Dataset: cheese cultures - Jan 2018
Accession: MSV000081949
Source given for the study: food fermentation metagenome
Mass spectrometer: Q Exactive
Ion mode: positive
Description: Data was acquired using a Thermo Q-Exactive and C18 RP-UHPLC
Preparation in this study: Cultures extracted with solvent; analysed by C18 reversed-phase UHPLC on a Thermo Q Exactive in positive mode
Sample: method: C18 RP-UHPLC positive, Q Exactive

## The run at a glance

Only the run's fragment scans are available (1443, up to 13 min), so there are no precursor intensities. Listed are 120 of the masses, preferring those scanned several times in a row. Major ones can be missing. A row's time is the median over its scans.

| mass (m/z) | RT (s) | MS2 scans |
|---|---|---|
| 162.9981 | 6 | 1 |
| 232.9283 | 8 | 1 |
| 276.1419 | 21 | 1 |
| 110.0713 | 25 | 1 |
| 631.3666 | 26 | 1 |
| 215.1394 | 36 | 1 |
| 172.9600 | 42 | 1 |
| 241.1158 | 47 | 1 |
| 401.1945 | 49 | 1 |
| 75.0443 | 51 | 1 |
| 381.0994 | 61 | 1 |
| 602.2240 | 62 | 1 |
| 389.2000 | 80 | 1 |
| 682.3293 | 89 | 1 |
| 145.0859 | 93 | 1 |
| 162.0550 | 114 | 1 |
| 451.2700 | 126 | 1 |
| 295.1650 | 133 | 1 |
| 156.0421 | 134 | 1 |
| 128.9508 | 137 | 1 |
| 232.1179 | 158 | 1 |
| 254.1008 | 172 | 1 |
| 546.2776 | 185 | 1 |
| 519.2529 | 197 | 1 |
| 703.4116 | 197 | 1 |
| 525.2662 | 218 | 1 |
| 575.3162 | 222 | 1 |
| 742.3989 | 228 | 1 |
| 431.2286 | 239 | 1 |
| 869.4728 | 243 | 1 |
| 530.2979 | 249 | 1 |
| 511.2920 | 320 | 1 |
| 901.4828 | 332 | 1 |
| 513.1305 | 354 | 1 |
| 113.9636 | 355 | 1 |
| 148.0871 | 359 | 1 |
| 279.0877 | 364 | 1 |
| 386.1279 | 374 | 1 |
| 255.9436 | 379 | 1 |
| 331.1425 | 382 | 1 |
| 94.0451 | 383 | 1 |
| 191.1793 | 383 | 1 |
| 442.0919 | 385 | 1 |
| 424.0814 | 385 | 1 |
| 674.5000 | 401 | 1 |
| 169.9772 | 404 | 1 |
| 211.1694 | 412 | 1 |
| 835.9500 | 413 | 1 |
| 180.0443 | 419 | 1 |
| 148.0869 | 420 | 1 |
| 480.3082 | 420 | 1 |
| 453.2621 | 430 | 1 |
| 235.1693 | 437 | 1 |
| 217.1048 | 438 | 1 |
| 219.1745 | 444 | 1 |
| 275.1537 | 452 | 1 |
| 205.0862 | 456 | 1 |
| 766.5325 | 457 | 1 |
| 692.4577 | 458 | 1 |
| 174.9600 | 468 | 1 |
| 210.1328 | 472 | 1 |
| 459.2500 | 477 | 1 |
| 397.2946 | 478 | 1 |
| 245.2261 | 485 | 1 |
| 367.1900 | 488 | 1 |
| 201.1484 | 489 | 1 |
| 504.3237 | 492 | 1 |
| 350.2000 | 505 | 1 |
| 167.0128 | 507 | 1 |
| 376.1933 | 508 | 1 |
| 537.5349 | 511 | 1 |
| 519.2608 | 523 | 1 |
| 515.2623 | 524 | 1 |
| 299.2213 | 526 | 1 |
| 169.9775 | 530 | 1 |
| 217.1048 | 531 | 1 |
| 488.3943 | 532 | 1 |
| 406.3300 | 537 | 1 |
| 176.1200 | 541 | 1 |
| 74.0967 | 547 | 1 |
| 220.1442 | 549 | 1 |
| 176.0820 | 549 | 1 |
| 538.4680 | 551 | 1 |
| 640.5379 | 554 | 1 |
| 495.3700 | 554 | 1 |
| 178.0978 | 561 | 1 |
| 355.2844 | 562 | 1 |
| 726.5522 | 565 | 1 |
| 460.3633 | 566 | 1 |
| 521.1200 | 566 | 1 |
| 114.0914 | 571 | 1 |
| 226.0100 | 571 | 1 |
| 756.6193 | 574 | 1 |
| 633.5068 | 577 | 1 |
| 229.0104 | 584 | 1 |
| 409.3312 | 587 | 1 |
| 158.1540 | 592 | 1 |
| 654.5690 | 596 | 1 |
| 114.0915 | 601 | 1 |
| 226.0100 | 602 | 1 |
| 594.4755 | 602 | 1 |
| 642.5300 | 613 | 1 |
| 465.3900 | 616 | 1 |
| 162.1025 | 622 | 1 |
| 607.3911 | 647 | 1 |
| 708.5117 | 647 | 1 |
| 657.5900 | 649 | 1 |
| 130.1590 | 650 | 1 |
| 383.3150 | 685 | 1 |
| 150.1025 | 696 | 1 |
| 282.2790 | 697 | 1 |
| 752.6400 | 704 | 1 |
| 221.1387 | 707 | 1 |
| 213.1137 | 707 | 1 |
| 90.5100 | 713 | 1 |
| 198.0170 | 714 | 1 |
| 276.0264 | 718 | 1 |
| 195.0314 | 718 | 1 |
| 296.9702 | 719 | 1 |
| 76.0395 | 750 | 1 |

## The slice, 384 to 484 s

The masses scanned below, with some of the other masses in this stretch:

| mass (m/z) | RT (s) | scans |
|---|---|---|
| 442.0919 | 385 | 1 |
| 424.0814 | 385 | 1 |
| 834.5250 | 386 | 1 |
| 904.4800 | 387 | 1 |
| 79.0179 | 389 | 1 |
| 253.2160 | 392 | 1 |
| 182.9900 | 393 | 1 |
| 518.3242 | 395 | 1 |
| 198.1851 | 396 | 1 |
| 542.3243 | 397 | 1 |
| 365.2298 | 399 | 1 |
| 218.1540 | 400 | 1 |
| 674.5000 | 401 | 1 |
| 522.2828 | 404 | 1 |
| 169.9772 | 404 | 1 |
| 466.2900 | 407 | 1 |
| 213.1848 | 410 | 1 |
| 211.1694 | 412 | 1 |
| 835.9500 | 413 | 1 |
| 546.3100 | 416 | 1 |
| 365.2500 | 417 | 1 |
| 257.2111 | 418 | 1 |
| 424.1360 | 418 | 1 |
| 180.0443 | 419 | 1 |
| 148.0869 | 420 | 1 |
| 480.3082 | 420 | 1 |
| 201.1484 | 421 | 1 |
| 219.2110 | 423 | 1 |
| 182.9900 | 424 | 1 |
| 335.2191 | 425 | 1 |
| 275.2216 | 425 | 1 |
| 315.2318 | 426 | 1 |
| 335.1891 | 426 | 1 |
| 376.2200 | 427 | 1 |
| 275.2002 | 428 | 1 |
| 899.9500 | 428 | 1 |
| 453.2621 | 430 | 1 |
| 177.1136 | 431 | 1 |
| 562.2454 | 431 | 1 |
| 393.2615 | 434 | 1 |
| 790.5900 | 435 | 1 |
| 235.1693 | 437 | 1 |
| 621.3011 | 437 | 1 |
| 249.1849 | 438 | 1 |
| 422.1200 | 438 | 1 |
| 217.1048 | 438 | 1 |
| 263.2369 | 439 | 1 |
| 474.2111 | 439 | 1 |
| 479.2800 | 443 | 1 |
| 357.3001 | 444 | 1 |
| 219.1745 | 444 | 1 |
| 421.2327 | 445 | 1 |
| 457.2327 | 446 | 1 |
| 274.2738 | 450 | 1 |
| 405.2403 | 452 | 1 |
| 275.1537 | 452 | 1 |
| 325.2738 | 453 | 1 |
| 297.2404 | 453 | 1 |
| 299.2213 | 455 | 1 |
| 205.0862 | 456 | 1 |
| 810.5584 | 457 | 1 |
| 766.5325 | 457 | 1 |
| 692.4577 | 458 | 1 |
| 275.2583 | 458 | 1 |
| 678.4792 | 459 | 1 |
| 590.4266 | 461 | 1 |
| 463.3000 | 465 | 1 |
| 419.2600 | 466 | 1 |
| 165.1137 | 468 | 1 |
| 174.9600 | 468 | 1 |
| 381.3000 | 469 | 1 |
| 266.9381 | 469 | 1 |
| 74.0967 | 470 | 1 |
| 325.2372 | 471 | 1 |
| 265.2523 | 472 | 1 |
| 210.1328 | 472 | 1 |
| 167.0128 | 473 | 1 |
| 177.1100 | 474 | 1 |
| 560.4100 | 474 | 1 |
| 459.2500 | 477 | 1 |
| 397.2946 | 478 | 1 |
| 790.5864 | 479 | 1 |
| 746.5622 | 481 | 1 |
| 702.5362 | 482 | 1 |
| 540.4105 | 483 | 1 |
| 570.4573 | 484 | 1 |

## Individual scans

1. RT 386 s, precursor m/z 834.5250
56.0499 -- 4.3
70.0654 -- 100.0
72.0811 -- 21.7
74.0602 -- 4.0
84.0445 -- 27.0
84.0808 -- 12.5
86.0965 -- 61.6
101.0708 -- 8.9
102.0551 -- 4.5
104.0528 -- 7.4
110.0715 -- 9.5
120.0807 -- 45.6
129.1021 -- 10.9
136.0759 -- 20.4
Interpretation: Low-mass fragments fit 136.0759 C8H10NO+, 129.1021 C6H13N2O+, 120.0807 C8H10N+, 110.0715 C5H8N3+, 101.0708 C4H9N2O+, 86.0965 C5H12N+, 84.0808 C5H10N+, 84.0445 C4H6NO+, 72.0811 C4H10N+, 70.0654 C4H8N+. Possible markers: 136.0759 (tyrosine immonium), 120.0807 (phenylalanine immonium), 86.0965 (leucine or isoleucine immonium). No formula scored well. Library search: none.

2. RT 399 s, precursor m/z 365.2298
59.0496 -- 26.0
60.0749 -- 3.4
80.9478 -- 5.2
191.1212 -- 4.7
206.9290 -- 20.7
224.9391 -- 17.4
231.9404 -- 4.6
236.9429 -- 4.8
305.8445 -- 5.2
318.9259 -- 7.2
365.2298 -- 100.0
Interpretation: Best ion formula, uncertain: C19H34NaO5+. Another ion of the same compound would help confirm this.

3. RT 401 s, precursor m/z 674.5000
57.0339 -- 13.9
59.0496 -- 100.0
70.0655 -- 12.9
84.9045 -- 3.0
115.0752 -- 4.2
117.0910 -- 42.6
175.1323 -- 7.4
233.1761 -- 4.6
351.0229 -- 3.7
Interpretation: Low-mass fragments fit 117.0910 C6H13O2+, 70.0655 C4H8N+, 59.0496 C3H7O+, 57.0339 C3H5O+. No formula scored well. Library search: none.

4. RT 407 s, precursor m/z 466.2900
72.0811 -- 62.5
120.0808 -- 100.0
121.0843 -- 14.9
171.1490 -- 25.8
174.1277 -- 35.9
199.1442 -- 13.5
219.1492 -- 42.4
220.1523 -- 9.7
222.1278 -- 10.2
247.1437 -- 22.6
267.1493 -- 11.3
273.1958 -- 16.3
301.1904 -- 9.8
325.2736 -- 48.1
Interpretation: Low-mass fragments fit 174.1277 C12H16N+, 171.1490 C9H19N2O+, 120.0808 C8H10N+, 72.0811 C4H10N+. Possible markers: 120.0808 (phenylalanine immonium). No formula scored well. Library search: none.

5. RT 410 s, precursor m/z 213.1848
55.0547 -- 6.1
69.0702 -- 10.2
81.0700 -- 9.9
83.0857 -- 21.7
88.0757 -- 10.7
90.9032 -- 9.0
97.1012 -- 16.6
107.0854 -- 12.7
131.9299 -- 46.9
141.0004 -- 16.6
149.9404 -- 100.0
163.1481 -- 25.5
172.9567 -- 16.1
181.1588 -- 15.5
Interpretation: The ion is C13H25O2+. Some main peaks are unassigned, so the spectrum may be mixed.

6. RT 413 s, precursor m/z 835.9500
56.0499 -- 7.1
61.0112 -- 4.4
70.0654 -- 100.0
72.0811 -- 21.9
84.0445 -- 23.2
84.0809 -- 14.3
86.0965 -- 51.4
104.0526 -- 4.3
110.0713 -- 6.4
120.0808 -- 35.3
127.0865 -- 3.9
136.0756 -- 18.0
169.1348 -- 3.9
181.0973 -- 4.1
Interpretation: Low-mass fragments fit 136.0756 C8H10NO+, 120.0808 C8H10N+, 110.0713 C5H8N3+, 86.0965 C5H12N+, 84.0809 C5H10N+, 84.0445 C4H6NO+, 72.0811 C4H10N+, 70.0654 C4H8N+, 56.0499 C3H6N+. Possible markers: 136.0756 (tyrosine immonium), 120.0808 (phenylalanine immonium), 86.0965 (leucine or isoleucine immonium). No formula scored well. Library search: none.

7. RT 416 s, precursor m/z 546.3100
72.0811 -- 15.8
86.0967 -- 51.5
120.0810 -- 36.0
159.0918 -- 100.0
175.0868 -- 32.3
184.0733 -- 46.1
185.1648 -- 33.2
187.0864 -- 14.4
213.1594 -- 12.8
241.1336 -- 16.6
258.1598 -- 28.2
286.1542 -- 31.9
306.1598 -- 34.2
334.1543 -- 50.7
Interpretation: Low-mass fragments fit 159.0918 C10H11N2+, 120.0810 C8H10N+, 86.0967 C5H12N+, 72.0811 C4H10N+. Possible markers: 159.0918 (tryptophan immonium), 120.0810 (phenylalanine immonium). No formula scored well. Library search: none.

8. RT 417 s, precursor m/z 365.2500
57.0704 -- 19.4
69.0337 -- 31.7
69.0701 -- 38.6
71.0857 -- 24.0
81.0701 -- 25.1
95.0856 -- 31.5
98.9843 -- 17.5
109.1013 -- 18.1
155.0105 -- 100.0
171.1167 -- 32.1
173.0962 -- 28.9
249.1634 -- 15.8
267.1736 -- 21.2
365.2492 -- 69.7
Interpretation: Low-mass fragments fit 109.1013 C8H13+, 95.0856 C7H11+, 81.0701 C6H9+, 71.0857 C5H11+, 69.0701 C5H9+, 69.0337 C4H5O+, 57.0704 C4H9+. No formula scored well. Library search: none.

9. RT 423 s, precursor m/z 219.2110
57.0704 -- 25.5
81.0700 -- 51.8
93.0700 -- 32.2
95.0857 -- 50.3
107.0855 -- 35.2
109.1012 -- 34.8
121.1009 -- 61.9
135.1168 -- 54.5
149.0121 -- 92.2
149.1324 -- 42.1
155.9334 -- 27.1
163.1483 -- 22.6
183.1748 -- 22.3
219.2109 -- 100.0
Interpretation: The ion is C16H27+.
Peaks: 57.0704 C4H9+ | 81.0700 C6H9+ | 93.0700 C7H9+ | 95.0857 C7H11+ | 107.0855 C8H11+ | 109.1012 C8H13+ | 121.1009 C9H13+ | 135.1168 C10H15+ | 149.1324 C11H17+ | 163.1483 C12H19+ | 219.2109 precursor

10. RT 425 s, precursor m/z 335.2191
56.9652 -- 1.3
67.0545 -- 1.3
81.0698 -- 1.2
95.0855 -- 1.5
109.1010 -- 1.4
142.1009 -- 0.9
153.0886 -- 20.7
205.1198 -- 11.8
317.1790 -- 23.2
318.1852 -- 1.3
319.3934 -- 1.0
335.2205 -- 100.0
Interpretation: C18H32NaO4+; most likely C18H32O4 as [M+Na]+. No structure assigned.
Possible structures for C18H32O4 [M+Na]+ (probability): 11-heptanoyloxyundec-9-enoic acid, CCCCCCC(=O)OCC=CCCCCCCCC(=O)O: 12% | CCCCCCC(=O)OOC(=O)C1CC(C)CCC1C(C)C: 4% | Peniciginseng B, CCCCCC(O)C1CC=CC(CCCCCCC(=O)O)O1: 3% | not listed: 81%
Peaks: 67.0545 C5H7+ | 81.0698 C6H9+ | 95.0855 C7H11+ | 109.1010 C8H13+ | 153.0886 C7H14NaO2+ | 205.1198 C11H18NaO2+ | 335.2205 precursor

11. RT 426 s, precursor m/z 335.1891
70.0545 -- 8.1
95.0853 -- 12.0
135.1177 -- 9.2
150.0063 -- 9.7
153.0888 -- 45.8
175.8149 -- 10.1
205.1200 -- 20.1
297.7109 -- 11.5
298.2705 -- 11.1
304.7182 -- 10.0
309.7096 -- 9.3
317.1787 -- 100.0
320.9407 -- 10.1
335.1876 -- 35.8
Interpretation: Losses from the precursor: H2O to 317.1787. Low-mass fragments fit 95.0853 C7H11+. No formula scored well. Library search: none.

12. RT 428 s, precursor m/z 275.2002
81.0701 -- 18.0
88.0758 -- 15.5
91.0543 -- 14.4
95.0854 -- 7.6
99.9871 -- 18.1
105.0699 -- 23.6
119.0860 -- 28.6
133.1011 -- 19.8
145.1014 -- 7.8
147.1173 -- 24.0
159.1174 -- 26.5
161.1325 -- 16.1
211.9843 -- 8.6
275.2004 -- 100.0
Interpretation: Low-mass fragments fit 161.1325 C12H17+, 159.1174 C12H15+, 147.1173 C11H15+, 145.1014 C11H13+, 133.1011 C10H13+, 119.0860 C9H11+, 105.0699 C8H9+, 95.0854 C7H11+, 91.0543 C7H7+, 81.0701 C6H9+. Possible markers: 91.0543 (benzyl or tropylium). No formula scored well. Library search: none.

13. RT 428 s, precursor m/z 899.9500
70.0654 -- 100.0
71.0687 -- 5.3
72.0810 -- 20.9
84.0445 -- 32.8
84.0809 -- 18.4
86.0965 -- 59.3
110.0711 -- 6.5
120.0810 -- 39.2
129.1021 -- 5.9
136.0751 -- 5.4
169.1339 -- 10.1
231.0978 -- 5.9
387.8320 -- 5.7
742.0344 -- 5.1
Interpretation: Low-mass fragments fit 169.1339 C9H17N2O+, 129.1021 C6H13N2O+, 120.0810 C8H10N+, 110.0711 C5H8N3+, 86.0965 C5H12N+, 84.0809 C5H10N+, 84.0445 C4H6NO+, 72.0810 C4H10N+, 70.0654 C4H8N+. Possible markers: 120.0810 (phenylalanine immonium), 86.0965 (leucine or isoleucine immonium), 84.0809 (lysine or pipecolate immonium). No formula scored well. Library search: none.

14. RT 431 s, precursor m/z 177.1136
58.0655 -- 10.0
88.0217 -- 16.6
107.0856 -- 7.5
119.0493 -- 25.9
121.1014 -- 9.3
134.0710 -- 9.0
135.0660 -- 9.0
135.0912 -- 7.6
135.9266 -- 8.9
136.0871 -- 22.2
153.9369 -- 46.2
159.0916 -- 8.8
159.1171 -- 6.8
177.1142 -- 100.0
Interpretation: Best ion formula, uncertain: C9H13N4+. Another ion of the same compound would help confirm this.

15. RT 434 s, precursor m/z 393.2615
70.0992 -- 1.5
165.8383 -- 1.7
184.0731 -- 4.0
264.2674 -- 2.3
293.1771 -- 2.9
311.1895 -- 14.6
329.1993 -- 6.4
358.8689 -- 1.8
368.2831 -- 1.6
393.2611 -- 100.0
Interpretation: The ion is C21H38NaO5+. Another ion of the same compound would help confirm this.

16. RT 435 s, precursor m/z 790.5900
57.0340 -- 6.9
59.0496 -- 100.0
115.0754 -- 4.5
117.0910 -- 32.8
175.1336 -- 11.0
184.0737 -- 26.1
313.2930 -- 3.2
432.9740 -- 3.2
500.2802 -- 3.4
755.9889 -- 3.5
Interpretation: [M+NH4]+ of C39H80O14, probably CC(O)COC(C)COC(C)COC(C)COC(C)COC(C)COC(C)COC(C)COC(C)COC(C)COC(C)COC(C)COC(C)CO. Class: Organooxygen compounds.
Possible structures for C39H80O14 [M+NH4]+ (probability): CC(O)COC(C)COC(C)COC(C)COC(C)COC(C)COC(C)COC(C)COC(C)COC(C)COC(C)COC(C)COC(C)CO: 75% | not listed: 25%
Peaks: 57.0340 C3H5O+ | 59.0496 C3H7O+ | 115.0754 C6H11O2+ | 117.0910 C6H13O2+ | 175.1336 C9H19O3+

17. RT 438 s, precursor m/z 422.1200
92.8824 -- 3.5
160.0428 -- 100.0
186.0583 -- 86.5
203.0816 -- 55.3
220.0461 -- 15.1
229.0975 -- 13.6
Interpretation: Candidate ion formulas, none certain: C19H24N3O4S2+, score 0.82. If right, neutral C19H23N3O4S2, [M+H]+. If C19H24N3O4S2+: fragments: 229.0975 C13H13N2O2+, 220.0461 C8H14NO2S2+, 203.0816 C11H11N2O2+, 186.0583 C8H12NO2S+, 160.0428 C6H10NO2S+. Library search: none.

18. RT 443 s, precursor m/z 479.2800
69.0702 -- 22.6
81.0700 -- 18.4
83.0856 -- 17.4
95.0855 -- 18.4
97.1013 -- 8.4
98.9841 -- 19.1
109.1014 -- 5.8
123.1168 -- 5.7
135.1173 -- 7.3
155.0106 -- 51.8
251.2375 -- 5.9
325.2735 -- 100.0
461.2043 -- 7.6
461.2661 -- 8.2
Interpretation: Low-mass fragments fit 135.1173 C10H15+, 123.1168 C9H15+, 109.1014 C8H13+, 97.1013 C7H13+, 95.0855 C7H11+, 83.0856 C6H11+, 81.0700 C6H9+, 69.0702 C5H9+. No formula scored well. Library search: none.

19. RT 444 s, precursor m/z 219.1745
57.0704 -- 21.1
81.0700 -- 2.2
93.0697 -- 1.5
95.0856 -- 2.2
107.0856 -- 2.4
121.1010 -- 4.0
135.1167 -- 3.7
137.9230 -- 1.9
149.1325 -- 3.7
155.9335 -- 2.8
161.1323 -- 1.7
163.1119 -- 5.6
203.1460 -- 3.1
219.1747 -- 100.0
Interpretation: C15H23O+; most likely C15H22O as [M+H]+. No structure assigned.
Possible structures for C15H22O [M+H]+ (probability): 3,5-Di-tert-butylbenzaldehyde, CC(C)(C)c1cc(C=O)cc(C(C)(C)C)c1: 16% | not listed: 84%
Peaks: 57.0704 C4H9+ | 81.0700 C6H9+ | 93.0697 C7H9+ | 95.0856 C7H11+ | 107.0856 C8H11+ | 121.1010 C9H13+ | 135.1167 C10H15+ | 149.1325 C11H17+ | 161.1323 C12H17+ | 163.1119 C11H15O+ | 219.1747 precursor

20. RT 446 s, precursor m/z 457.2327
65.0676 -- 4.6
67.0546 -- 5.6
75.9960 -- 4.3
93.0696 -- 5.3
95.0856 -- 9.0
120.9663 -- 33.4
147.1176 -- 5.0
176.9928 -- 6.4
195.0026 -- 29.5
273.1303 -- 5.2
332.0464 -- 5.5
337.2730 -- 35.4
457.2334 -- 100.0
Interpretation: The ion is C21H39NaO7P+.

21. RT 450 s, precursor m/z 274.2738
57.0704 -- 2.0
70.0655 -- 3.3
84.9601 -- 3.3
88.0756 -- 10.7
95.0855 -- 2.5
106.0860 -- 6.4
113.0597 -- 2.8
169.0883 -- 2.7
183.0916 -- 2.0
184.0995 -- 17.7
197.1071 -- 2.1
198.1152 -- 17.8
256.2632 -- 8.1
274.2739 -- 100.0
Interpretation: The ion is C16H36NO2+.

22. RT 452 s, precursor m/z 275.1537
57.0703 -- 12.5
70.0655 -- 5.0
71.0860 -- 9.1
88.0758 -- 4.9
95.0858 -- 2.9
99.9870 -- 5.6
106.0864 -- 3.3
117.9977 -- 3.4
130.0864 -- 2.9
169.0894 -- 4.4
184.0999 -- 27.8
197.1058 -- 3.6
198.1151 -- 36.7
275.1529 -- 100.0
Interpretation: C19H19N2+; most likely C19H18N2 as [M+H]+. No structure assigned. Class: Benzene and substituted derivatives.
Possible structures for C19H18N2 [M+H]+ (probability): PTPD, Cc1ccccc1Nc1ccc(Nc2ccccc2)cc1: 13% | 4-N-(4-methylphenyl)-1-N-phenylbenzene-1,4-diamine, Cc1ccc(Nc2ccc(Nc3ccccc3)cc2)cc1: 9% | 4-N-(3-methylphenyl)-1-N-phenylbenzene-1,4-diamine, Cc1cccc(Nc2ccc(Nc3ccccc3)cc2)c1: 5% | not listed: 73%
Peaks: 57.0703 C4H9+ | 70.0655 C4H8N+ | 71.0860 C5H11+ | 95.0858 C7H11+ | 169.0894 C12H11N+• | 184.0999 C12H12N2+• | 198.1151 C13H14N2+• | 275.1529 precursor

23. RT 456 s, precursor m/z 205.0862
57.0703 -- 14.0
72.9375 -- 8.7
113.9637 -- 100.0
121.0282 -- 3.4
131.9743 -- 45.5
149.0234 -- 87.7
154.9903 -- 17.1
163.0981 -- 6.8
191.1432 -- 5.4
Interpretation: The ion is C12H13O3+. Some main peaks are unassigned, so the spectrum may be mixed.

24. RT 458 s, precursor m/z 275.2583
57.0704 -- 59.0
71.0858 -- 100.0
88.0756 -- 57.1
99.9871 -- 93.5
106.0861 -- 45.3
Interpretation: Best ion formula, uncertain: C16H35O3+.

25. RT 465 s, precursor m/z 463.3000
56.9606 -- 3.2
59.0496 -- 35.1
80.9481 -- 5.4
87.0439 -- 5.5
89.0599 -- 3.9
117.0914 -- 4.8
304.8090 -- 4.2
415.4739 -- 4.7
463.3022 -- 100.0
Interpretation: Low-mass fragments fit 117.0914 C6H13O2+, 89.0599 C4H9O2+, 87.0439 C4H7O2+, 59.0496 C3H7O+. No formula scored well. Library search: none.

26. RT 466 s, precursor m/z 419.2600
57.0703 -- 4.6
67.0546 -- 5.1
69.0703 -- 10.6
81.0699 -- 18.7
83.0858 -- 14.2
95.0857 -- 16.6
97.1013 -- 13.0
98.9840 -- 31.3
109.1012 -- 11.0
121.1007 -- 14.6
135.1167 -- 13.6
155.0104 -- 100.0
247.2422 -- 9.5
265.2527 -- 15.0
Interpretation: Low-mass fragments fit 135.1167 C10H15+, 121.1007 C9H13+, 109.1012 C8H13+, 97.1013 C7H13+, 95.0857 C7H11+, 83.0858 C6H11+, 81.0699 C6H9+, 69.0703 C5H9+, 67.0546 C5H7+. No formula scored well. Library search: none.

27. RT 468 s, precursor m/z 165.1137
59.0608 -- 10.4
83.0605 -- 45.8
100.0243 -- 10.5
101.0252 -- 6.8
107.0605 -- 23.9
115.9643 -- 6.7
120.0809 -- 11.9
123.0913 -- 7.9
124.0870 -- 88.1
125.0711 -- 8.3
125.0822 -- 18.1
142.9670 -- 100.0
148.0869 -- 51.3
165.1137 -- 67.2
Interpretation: The ion is C8H13N4+.
Peaks: 59.0608 C2H7N2+ | 83.0605 C4H7N2+ | 107.0605 C6H7N2+ | 123.0913 C7H11N2+ | 124.0870 C6H10N3+ | 125.0822 C5H9N4+ | 148.0869 C8H10N3+ | 165.1137 precursor

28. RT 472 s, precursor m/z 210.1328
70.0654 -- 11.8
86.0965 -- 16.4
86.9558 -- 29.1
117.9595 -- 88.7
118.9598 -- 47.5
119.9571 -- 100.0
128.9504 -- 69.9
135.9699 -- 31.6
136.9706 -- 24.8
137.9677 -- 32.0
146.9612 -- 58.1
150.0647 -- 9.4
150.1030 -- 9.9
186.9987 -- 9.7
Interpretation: Low-mass fragments fit 86.0965 C5H12N+, 70.0654 C4H8N+. Possible markers: 86.0965 (leucine or isoleucine immonium). No formula scored well. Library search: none.

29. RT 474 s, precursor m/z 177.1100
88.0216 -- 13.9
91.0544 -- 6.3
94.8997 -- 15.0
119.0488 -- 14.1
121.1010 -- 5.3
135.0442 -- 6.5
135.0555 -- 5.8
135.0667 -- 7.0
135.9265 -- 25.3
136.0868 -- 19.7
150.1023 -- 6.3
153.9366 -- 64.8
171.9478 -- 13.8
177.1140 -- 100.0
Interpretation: No formula scored well. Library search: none.

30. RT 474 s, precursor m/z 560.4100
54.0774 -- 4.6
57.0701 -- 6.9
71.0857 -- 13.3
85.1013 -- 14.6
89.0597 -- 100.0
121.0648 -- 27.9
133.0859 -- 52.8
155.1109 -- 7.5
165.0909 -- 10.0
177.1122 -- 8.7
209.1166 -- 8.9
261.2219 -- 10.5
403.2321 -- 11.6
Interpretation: Low-mass fragments fit 133.0859 C6H13O3+, 121.0648 C8H9O+, 89.0597 C4H9O2+, 85.1013 C6H13+, 71.0857 C5H11+, 57.0701 C4H9+. Possible markers: 133.0859 (polyethylene glycol unit), 89.0597 (polyethylene glycol unit). No formula scored well. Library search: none.

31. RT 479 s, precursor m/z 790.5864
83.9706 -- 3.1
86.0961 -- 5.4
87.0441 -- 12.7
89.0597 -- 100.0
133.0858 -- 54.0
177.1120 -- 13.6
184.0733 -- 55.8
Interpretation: Low-mass fragments fit 133.0858 C6H13O3+, 89.0597 C4H9O2+, 87.0441 C4H7O2+, 86.0961 C5H12N+. Possible markers: 133.0858 (polyethylene glycol unit), 89.0597 (polyethylene glycol unit). No formula scored well. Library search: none.

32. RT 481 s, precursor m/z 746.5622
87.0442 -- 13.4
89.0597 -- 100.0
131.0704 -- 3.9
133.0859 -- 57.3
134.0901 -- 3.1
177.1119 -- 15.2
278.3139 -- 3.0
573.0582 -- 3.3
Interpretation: C37H80NO13+; most likely C37H76O13 as [M+NH4]+. No structure assigned. Class: Organooxygen compounds.
Possible structures for C37H76O13 [M+NH4]+ (probability): CCCCCCCCCCCCCOCCOCCOCCOCCOCCOCCOCCOCCOCCOCCOCCOCCO: 46% | CC(C)CCCCCCCCCCOCCOCCOCCOCCOCCOCCOCCOCCOCCOCCOCCOCCO: 4% | not listed: 50%
Peaks: 87.0442 C4H7O2+ | 89.0597 C4H9O2+ | 133.0859 C6H13O3+ | 177.1119 C8H17O4+

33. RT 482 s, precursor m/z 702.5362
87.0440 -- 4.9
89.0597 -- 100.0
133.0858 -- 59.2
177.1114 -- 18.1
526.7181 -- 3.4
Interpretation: Best ion formula, uncertain: C35H76NO12+.
Possible structures for C35H72O12 [M+NH4]+ (probability): CCCCCCCCCCCCCOCCOCCOCCOCCOCCOCCOCCOCCOCCOCCOCCO: 41% | not listed: 59%
Peaks: 87.0440 C4H7O2+ | 89.0597 C4H9O2+ | 133.0858 C6H13O3+ | 177.1114 C8H17O4+

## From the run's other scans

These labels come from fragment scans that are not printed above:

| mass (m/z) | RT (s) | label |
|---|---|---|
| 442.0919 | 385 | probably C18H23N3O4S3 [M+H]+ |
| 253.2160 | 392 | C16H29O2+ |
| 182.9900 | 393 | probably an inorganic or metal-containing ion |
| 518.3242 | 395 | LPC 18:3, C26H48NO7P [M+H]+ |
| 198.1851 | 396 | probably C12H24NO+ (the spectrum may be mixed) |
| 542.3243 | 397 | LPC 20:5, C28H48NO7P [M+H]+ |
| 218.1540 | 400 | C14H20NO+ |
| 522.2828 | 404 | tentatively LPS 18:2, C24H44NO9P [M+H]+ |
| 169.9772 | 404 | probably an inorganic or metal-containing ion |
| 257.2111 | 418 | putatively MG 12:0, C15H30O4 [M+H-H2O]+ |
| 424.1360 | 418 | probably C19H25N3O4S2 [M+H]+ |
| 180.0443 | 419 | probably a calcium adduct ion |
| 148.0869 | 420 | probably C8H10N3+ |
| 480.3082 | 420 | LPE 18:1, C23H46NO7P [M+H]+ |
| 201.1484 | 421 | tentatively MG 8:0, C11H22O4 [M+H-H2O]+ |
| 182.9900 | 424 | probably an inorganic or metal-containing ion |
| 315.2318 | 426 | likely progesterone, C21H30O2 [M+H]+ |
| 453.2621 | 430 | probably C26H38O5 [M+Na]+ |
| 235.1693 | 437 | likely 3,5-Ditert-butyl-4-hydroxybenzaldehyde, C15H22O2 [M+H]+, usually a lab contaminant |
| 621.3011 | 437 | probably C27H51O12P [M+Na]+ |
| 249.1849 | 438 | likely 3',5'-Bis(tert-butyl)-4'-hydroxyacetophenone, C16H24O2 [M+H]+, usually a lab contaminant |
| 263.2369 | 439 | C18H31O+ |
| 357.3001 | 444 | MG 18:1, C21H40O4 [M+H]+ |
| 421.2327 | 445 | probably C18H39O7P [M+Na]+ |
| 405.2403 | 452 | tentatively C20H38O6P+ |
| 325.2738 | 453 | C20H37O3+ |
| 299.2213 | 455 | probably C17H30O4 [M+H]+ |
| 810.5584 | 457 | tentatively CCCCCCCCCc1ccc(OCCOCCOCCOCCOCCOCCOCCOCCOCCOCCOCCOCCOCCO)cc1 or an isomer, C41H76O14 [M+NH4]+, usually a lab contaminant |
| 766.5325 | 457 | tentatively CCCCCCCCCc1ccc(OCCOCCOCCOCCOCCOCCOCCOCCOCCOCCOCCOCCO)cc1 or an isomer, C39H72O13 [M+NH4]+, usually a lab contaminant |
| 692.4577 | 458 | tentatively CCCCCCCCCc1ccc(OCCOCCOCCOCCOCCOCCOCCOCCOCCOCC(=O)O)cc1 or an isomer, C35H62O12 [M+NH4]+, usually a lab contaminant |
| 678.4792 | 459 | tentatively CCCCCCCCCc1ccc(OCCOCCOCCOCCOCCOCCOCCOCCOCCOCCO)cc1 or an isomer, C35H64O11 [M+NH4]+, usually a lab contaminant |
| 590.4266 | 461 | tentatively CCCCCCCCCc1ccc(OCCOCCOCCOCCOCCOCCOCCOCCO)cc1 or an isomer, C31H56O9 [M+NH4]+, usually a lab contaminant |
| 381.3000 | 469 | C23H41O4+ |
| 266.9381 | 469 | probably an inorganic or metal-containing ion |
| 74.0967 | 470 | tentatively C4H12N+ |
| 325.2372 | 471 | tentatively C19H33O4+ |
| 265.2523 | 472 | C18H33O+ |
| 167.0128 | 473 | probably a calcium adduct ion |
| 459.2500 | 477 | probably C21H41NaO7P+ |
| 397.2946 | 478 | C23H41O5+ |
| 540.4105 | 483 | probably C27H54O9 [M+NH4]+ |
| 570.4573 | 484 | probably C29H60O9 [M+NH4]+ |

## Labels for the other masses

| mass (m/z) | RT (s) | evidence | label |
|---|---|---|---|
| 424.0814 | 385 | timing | probably [M+H-H2O]+ of the molecule that gives 442.0919 (C18H23N3O4S3) |
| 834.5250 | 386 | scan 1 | unassigned |
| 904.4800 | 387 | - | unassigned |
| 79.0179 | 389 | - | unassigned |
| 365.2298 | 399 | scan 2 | tentatively C19H34NaO5+ |
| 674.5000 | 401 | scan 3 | unassigned |
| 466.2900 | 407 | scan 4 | unassigned |
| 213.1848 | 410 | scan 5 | probably C13H25O2+ (the spectrum may be mixed) |
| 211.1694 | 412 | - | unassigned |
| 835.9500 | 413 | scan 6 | unassigned |
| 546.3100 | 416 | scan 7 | unassigned |
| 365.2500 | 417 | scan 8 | unassigned |
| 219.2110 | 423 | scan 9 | C16H27+ |
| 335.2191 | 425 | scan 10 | probably C18H32O4 [M+Na]+ |
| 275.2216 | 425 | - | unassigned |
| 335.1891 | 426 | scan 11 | unassigned |
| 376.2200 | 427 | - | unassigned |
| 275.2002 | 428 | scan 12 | unassigned |
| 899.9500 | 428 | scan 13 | unassigned |
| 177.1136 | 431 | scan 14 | tentatively C9H13N4+ |
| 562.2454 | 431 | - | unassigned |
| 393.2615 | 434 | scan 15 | probably C21H38NaO5+ |
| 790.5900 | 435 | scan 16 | likely CC(O)COC(C)COC(C)COC(C)COC(C)COC(C)COC(C)COC(C)COC(C)COC(C)COC(C)COC(C)COC(C)CO, C39H80O14 [M+NH4]+, usually a lab contaminant |
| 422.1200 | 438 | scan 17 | unassigned |
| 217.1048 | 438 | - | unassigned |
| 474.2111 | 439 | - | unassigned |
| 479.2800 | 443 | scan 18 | unassigned |
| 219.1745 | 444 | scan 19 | probably C15H22O [M+H]+ |
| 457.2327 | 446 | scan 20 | probably C21H39NaO7P+ |
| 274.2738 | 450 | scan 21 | probably C16H36NO2+ |
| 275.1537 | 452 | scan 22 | probably C19H18N2 [M+H]+ |
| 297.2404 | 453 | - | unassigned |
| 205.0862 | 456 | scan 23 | probably C12H13O3+ (the spectrum may be mixed) |
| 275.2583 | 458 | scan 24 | tentatively C16H35O3+ |
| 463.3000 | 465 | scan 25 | unassigned |
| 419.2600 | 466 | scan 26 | unassigned |
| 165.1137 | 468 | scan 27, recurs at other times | C8H13N4+ (perhaps background, or a peak's tail) |
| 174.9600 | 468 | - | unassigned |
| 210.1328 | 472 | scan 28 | unassigned |
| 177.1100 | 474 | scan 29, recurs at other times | unassigned (perhaps background, or a peak's tail) |
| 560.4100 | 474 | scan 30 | unassigned |
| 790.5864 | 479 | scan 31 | unassigned |
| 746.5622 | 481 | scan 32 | probably C37H76O13 [M+NH4]+ |
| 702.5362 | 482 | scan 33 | tentatively C35H76NO12+ |

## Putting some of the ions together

- At 385 s, 2 masses probably come from one molecule, C18H23N3O4S3: 442.0919 [M+H]+ and 424.0814 [M+H-H2O]+.